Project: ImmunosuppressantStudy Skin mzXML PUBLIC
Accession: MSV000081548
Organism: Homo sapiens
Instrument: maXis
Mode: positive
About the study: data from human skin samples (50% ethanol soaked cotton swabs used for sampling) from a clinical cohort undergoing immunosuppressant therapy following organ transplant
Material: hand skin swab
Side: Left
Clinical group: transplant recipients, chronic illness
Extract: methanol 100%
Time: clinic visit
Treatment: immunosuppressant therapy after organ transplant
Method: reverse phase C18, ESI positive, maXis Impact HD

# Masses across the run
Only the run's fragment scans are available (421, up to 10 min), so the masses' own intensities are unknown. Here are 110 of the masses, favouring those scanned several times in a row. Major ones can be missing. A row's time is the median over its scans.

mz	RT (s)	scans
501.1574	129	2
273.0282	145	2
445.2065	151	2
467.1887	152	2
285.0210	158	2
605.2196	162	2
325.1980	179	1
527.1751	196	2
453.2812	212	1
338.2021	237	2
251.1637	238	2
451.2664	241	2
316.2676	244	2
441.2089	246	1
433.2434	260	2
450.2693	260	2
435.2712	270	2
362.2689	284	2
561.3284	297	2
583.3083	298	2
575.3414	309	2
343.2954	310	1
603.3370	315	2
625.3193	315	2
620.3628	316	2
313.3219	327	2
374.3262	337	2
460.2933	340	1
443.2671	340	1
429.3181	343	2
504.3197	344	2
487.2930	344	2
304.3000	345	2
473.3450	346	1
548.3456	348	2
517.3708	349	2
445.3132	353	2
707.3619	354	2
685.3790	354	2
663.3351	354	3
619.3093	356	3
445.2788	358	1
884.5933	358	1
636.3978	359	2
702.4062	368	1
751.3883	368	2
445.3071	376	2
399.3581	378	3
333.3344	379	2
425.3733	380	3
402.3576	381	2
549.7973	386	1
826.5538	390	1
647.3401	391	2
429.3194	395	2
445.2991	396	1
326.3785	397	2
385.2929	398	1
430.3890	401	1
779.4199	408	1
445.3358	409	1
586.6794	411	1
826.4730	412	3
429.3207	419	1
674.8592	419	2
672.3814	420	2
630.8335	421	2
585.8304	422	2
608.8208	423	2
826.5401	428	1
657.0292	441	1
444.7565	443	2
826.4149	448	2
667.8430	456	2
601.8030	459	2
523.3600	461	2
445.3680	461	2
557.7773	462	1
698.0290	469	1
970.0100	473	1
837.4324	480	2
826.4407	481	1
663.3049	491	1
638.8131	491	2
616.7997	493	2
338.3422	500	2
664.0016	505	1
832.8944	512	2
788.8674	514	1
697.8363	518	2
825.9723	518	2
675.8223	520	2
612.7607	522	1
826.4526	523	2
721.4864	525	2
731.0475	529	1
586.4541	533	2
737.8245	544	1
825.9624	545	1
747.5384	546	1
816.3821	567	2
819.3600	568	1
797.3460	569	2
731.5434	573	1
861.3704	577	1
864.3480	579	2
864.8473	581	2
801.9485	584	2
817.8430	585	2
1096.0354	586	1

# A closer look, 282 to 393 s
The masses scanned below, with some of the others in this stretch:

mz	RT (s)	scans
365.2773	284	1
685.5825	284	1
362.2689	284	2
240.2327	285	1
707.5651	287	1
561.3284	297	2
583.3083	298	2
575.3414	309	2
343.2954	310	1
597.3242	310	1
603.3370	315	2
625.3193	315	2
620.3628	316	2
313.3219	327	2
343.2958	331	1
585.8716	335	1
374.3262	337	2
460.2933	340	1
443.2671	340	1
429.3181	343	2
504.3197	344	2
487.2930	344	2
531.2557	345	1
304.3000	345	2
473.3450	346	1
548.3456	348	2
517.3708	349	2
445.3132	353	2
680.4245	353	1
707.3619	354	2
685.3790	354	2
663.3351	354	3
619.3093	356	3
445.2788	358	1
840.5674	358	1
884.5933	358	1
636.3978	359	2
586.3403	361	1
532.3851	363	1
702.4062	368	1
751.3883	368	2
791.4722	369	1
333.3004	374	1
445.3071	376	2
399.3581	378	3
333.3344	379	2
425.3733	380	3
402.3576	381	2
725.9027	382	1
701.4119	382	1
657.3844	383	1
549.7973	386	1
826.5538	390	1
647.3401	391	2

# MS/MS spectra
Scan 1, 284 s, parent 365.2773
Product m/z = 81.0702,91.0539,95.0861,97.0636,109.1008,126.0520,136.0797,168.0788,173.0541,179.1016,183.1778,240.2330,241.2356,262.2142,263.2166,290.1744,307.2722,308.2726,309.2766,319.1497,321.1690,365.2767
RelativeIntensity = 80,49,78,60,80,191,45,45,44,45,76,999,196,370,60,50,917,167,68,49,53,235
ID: [M+Na]+ of C19H38N2O3: Lauramidopropyl betaine, CCCCCCCCCCCC(=O)NCCC[N+](C)(C)CC(=O)[O-], or an isomer much like it. (p = 0.92).
Peak formulas, by exact mass:
m/z 365.2767 C19H38N2NaO3+ (precursor)
m/z 307.2722 C17H36N2NaO+ (loss of C2H2O2)
m/z 262.2142 C15H29NNaO+
m/z 240.2330 C15H30NO+
m/z 126.0520 C4H9NNaO2+
m/z 109.1008 C8H13+
m/z 95.0861 C7H11+
m/z 91.0539 C7H7+
m/z 81.0702 C6H9+

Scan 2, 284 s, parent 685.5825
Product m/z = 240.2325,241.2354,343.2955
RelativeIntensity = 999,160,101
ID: Comes out with scan 1, and together they fit one molecule, C19H38N2O3, as [M+Na]+ there and [2M+H]+ here. So this ion is probably C38H77N4O6+.
Peak formulas, by exact mass:
m/z 343.2955 C19H39N2O3+
m/z 240.2325 C15H30NO+

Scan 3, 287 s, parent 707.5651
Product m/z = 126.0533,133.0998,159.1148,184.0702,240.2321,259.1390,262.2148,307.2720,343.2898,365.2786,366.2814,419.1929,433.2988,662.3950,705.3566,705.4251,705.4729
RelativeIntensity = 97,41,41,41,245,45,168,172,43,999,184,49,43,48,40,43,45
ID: Elutes with scan 1, and together they fit one molecule, C19H38N2O3, as [M+Na]+ there and [2M+Na]+ here. That would make the ion C38H76N4NaO6+.
Peak formulas, by exact mass:
m/z 433.2988 C18H42N4NaO6+
m/z 262.2148 C15H29NNaO+
m/z 240.2321 C15H30NO+
m/z 184.0702 C5H11N3NaO3+
m/z 126.0533 C4H9NNaO2+

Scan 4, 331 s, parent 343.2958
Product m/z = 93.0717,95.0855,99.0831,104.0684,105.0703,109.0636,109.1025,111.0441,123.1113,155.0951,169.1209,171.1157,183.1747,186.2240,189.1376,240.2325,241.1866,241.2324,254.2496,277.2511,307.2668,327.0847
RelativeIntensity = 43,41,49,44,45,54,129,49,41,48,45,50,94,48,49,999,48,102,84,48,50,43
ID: The ion is C19H39N2O3+. A better scan would help confirm this. (p = 0.96).
Peak formulas, by exact mass:
m/z 254.2496 C16H32NO+ (loss of C3H7NO2)
m/z 240.2325 C15H30NO+
m/z 183.1747 C12H23O+
m/z 111.0441 C6H7O2+
m/z 105.0703 C8H9+
m/z 95.0855 C7H11+

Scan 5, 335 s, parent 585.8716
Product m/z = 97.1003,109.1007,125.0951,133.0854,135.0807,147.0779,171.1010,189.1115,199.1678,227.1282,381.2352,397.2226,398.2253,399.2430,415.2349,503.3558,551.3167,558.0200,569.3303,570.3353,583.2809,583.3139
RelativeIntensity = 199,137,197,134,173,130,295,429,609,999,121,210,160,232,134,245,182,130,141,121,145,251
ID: Low-mass fragments fit 135.0807 C9H11O+, 109.1007 C8H13+, 97.1003 C7H13+. No confident formula. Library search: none.

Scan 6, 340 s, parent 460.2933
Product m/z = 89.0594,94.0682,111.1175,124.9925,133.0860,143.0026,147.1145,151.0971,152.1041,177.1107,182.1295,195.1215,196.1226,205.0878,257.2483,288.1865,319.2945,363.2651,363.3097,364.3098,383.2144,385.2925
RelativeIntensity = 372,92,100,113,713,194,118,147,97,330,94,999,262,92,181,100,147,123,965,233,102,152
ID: [M+NH4]+ of C20H42O8S; a weak lead is CCCCCCCCCCCCOCCOCCOCCOCCOS(=O)(=O)O or something close to it. A better scan would help confirm this. (p = 0.67).
Peak formulas, by exact mass:
m/z 363.3097 C20H43O5+ (loss of H3NO3S)
m/z 257.2483 C16H33O2+
m/z 195.1215 C12H19S+
m/z 151.0971 C6H15O4+
m/z 111.1175 C8H15+
m/z 89.0594 C4H9O2+

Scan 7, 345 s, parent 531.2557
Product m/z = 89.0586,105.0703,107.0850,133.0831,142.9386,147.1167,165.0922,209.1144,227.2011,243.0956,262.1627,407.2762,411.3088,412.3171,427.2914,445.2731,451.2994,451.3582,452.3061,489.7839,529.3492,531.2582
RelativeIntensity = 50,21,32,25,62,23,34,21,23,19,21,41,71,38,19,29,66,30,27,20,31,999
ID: Losses from the precursor: SO3 to 451.2994. Low-mass fragments fit 147.1167 C11H15+, 107.0850 C8H11+, 105.0703 C8H9+. No confident formula. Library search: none.

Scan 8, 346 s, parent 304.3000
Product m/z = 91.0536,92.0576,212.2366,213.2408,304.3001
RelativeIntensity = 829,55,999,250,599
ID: [M]+ of C21H38N: Benzododecinium, CCCCCCCCCCCC[N+](C)(C)Cc1ccccc1, or an isomer much like it. (p = 0.96). Likely class: Benzene and substituted derivatives.
Peak formulas, by exact mass:
m/z 304.3001 C21H38N+ (precursor)
m/z 212.2366 C14H30N+ (loss of C7H8)
m/z 91.0536 C7H7+

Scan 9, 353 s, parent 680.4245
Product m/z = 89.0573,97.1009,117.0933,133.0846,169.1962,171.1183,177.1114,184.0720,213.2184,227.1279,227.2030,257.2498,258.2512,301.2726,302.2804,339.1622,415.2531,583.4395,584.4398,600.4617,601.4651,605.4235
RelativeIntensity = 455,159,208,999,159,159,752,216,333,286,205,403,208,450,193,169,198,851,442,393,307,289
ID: Ion formula probably C30H66NO13S+.

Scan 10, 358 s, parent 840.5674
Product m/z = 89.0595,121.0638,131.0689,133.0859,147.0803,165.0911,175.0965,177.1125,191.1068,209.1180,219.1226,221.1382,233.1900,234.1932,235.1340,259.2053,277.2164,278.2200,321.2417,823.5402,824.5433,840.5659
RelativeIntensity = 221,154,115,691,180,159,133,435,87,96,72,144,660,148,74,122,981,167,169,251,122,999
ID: [M+NH4]+ of C42H78O15; a weak lead is Triton X-100.14, CC(C)(C)CC(C)(C)c1ccc(OCCOCCOCCOCCOCCOCCOCCOCCOCCOCCOCCOCCOCCOCCO)cc1 or something close to it. (p = 0.50).
Structure candidates for C42H78O15 [M+NH4]+, most likely first:
Triton X-100.14, CC(C)(C)CC(C)(C)c1ccc(OCCOCCOCCOCCOCCOCCOCCOCCOCCOCCOCCOCCOCCOCCO)cc1 (0.37)
CCCCCCCCc1ccc(OCCOCCOCCOCCOCCOCCOCCOCCOCCOCCOCCOCCOCCOCCO)cc1 (0.11)
none of these (0.52)
Peak formulas, by exact mass:
m/z 840.5659 C42H82NO15+ (precursor)
m/z 823.5402 C42H79O15+ (loss of NH3)
m/z 321.2417 C20H33O3+
m/z 277.2164 C18H29O2+
m/z 259.2053 C18H27O+
m/z 235.1340 C14H19O3+
m/z 233.1900 C16H25O+
m/z 221.1382 C10H21O5+
m/z 219.1226 C10H19O5+
m/z 209.1180 C12H17O3+
m/z 191.1068 C12H15O2+
m/z 175.0965 C8H15O4+
m/z 165.0911 C10H13O2+
m/z 147.0803 C10H11O+
m/z 121.0638 C8H9O+
m/z 89.0595 C4H9O2+

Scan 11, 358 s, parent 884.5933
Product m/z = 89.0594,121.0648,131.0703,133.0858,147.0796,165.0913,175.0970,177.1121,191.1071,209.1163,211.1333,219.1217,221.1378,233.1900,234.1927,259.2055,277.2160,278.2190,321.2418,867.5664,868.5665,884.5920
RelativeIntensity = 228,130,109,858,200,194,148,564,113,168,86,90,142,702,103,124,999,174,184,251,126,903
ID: Ion formula probably C44H86NO16+. (p = 0.72).
Structure candidates for C44H82O16 [M+NH4]+, most likely first:
CC(C)(C)CC(C)(C)c1ccc(OCCOCCOCCOCCOCCOCCOCCOCCOCCOCCOCCOCCOCCOCCOCCO)cc1 (0.42)
CCCCCCCCc1ccc(OCCOCCOCCOCCOCCOCCOCCOCCOCCOCCOCCOCCOCCOCCOCCO)cc1 (0.12)
none of these (0.46)
Peak formulas, by exact mass:
m/z 884.5920 C44H86NO16+ (precursor)
m/z 868.5665 C43H82NO16+ (loss of CH4)
m/z 867.5664 C44H83O16+ (loss of NH3)
m/z 321.2418 C20H33O3+
m/z 277.2160 C18H29O2+
m/z 259.2055 C18H27O+
m/z 233.1900 C16H25O+
m/z 221.1378 C10H21O5+
m/z 219.1217 C10H19O5+
m/z 211.1333 C12H19O3+
m/z 209.1163 C12H17O3+
m/z 191.1071 C12H15O2+
m/z 175.0970 C8H15O4+
m/z 165.0913 C10H13O2+
m/z 147.0796 C10H11O+
m/z 131.0703 C6H11O3+
m/z 121.0648 C8H9O+
m/z 89.0594 C4H9O2+

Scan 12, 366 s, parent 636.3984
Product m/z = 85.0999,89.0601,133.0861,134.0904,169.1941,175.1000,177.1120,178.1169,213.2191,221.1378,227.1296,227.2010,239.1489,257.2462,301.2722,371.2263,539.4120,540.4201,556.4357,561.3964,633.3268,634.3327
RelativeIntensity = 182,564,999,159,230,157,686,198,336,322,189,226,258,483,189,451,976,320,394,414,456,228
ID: Low-mass fragments fit 169.1941 C12H25+, 89.0601 C4H9O2+. Commonly read as 89.0601 (polyethylene glycol unit), though other structures fit. No confident formula. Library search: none.

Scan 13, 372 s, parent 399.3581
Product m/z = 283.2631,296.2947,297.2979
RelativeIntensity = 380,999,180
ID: [M+H]+ of C23H46N2O3; probably pendecamaine, CCCCCCCCCCCCCCCC(=O)NCCC[N+](C)(C)CC(=O)[O-] or a near isomer. (p = 0.82). Likely class: Carboxylic acids and derivatives.
Peak formulas, by exact mass:
m/z 296.2947 C19H38NO+
m/z 283.2631 C18H35O2+

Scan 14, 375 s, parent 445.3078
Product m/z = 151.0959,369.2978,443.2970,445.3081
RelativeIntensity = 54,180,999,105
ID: Ion formula probably C24H46O5P+. Much of the strong signal is not assigned to this ion.

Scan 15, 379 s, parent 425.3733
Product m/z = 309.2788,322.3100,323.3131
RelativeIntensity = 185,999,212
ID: [M+H]+ of C25H48N2O3; a weak lead is CCCCCCCCC=CCCCCCCCC(=O)NCCC[N+](C)(C)CC(=O)[O-] or something close to it. (p = 0.68).
Peak formulas, by exact mass:
m/z 322.3100 C21H40NO+
m/z 309.2788 C20H37O2+

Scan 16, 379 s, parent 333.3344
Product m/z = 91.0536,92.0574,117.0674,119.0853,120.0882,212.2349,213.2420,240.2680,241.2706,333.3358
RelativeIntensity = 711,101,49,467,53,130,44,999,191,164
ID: Likely formula C23H42N ([M]+, ion C23H42N+). The selected precursor is its M+1 isotope peak. (p = 0.76)

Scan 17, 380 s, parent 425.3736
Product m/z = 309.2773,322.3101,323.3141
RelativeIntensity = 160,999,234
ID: [M+H]+ of C25H48N2O3; a weak lead is CCCCCCCCC=CCCCCCCCC(=O)NCCC[N+](C)(C)CC(=O)[O-] or something close to it. (p = 0.68).
Peak formulas, by exact mass:
m/z 322.3101 C21H40NO+
m/z 309.2773 C20H37O2+

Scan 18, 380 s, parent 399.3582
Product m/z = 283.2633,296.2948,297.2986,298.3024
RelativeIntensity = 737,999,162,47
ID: [M+H]+ of C23H46N2O3; probably pendecamaine, CCCCCCCCCCCCCCCC(=O)NCCC[N+](C)(C)CC(=O)[O-] or a near isomer. (p = 0.82).
Peak formulas, by exact mass:
m/z 296.2948 C19H38NO+
m/z 283.2633 C18H35O2+

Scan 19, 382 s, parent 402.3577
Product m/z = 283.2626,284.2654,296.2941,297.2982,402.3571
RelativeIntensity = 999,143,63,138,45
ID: [M]+ of C23H48NO4; a weak lead is 2-hexadecanoyloxyethyl-bis(2-hydroxyethyl)-methylazanium, CCCCCCCCCCCCCCCC(=O)OCC[N+](C)(CCO)CCO or something close to it. (p = 0.70).
Peak formulas, by exact mass:
m/z 402.3571 C23H48NO4+ (precursor)
m/z 296.2941 C19H38NO+
m/z 283.2626 C18H35O2+

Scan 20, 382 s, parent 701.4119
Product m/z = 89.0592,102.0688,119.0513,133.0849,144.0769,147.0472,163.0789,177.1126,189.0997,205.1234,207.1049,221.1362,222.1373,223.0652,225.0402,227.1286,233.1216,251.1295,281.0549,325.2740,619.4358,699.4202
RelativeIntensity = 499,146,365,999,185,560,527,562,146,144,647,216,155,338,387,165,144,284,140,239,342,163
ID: Low-mass fragments fit 89.0592 C4H9O2+. Commonly read as 89.0592 (polyethylene glycol unit), though other structures fit. No confident formula. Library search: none.

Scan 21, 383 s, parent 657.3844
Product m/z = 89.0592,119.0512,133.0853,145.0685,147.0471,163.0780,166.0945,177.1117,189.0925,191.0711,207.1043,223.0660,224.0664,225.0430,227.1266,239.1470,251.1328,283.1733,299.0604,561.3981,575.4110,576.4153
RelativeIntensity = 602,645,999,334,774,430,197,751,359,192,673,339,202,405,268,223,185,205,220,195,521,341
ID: Low-mass fragments fit 89.0592 C4H9O2+. Commonly read as 89.0592 (polyethylene glycol unit), though other structures fit. No confident formula. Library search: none.

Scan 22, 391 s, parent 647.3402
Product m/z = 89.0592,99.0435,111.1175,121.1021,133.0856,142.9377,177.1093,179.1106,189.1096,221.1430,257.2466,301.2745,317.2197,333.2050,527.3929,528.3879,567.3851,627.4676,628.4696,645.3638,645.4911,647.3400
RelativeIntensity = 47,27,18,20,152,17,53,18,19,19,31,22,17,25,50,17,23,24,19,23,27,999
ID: Losses from the precursor: SO3 to 567.3851. Low-mass fragments fit 121.1021 C9H13+, 111.1175 C8H15+, 89.0592 C4H9O2+. Commonly read as 89.0592 (polyethylene glycol unit), though other structures fit. No confident formula. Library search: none.

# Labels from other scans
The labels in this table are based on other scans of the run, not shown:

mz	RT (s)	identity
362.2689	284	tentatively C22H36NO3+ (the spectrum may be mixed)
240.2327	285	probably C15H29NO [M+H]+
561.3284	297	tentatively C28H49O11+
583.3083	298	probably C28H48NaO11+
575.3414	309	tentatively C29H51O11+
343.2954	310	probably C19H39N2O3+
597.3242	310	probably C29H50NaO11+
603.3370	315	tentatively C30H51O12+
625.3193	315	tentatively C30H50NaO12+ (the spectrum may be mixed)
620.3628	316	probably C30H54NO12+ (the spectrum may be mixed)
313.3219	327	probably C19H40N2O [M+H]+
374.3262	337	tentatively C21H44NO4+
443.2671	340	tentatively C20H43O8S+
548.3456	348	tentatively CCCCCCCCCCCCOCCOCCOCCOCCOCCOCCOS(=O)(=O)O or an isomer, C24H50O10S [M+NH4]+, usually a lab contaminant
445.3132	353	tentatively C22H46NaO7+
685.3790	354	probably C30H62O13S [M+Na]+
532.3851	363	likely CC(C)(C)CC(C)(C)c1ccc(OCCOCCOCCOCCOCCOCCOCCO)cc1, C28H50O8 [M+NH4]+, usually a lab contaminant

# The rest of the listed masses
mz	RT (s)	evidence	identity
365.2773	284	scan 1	Lauramidopropyl betaine or an isomer, C19H38N2O3 [M+Na]+, usually a lab contaminant
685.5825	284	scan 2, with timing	probably [2M+H]+ of the molecule that gives 365.2773 (Lauramidopropyl betaine or an isomer), usually a lab contaminant
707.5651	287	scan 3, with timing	probably [2M+Na]+ of the molecule that gives 365.2773 (Lauramidopropyl betaine or an isomer), usually a lab contaminant
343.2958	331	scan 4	probably C19H39N2O3+
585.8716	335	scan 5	unknown
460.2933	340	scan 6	tentatively CCCCCCCCCCCCOCCOCCOCCOCCOS(=O)(=O)O or an isomer, C20H42O8S [M+NH4]+, usually a lab contaminant
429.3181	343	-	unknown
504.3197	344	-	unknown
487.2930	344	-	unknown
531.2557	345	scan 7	unknown
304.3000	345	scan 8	Benzododecinium or an isomer, C21H38N [M]+, usually a lab contaminant
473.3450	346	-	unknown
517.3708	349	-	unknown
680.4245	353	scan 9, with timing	probably [M+NH4]+ of the molecule that gives 685.3790 (C30H62O13S)
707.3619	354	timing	probably [M+2Na-H]+ of the molecule that gives 685.3790 (C30H62O13S)
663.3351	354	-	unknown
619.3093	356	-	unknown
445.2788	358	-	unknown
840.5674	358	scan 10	tentatively Triton X-100.14 or an isomer, C42H78O15 [M+NH4]+, usually a lab contaminant
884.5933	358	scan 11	tentatively C44H86NO16+
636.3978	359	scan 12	unknown
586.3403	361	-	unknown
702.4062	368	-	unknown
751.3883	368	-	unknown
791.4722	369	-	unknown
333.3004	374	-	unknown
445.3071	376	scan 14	tentatively C24H46O5P+ (the spectrum may be mixed)
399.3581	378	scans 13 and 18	likely pendecamaine or an isomer, C23H46N2O3 [M+H]+, usually a lab contaminant
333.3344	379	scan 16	perhaps an isotope peak of C23H42N+
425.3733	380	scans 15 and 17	tentatively CCCCCCCCC=CCCCCCCCC(=O)NCCC[N+](C)(C)CC(=O)[O-] or an isomer, C25H48N2O3 [M+H]+, usually a lab contaminant
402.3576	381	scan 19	tentatively 2-hexadecanoyloxyethyl-bis(2-hydroxyethyl)-methylazanium or an isomer, C23H48NO4 [M]+, usually a lab contaminant
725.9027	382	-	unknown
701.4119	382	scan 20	unknown
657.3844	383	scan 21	unknown
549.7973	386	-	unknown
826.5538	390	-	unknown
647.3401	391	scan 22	unknown

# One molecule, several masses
- At 284 s, 3 masses probably come from one molecule, Lauramidopropyl betaine or an isomer (C19H38N2O3), usually a lab contaminant: 365.2773 [M+Na]+, 685.5825 [2M+H]+ and 707.5651 [2M+Na]+.
- At 354 s, 3 masses probably come from one molecule, C30H62O13S: 685.3790 [M+Na]+, 680.4245 [M+NH4]+ and 707.3619 [M+2Na-H]+.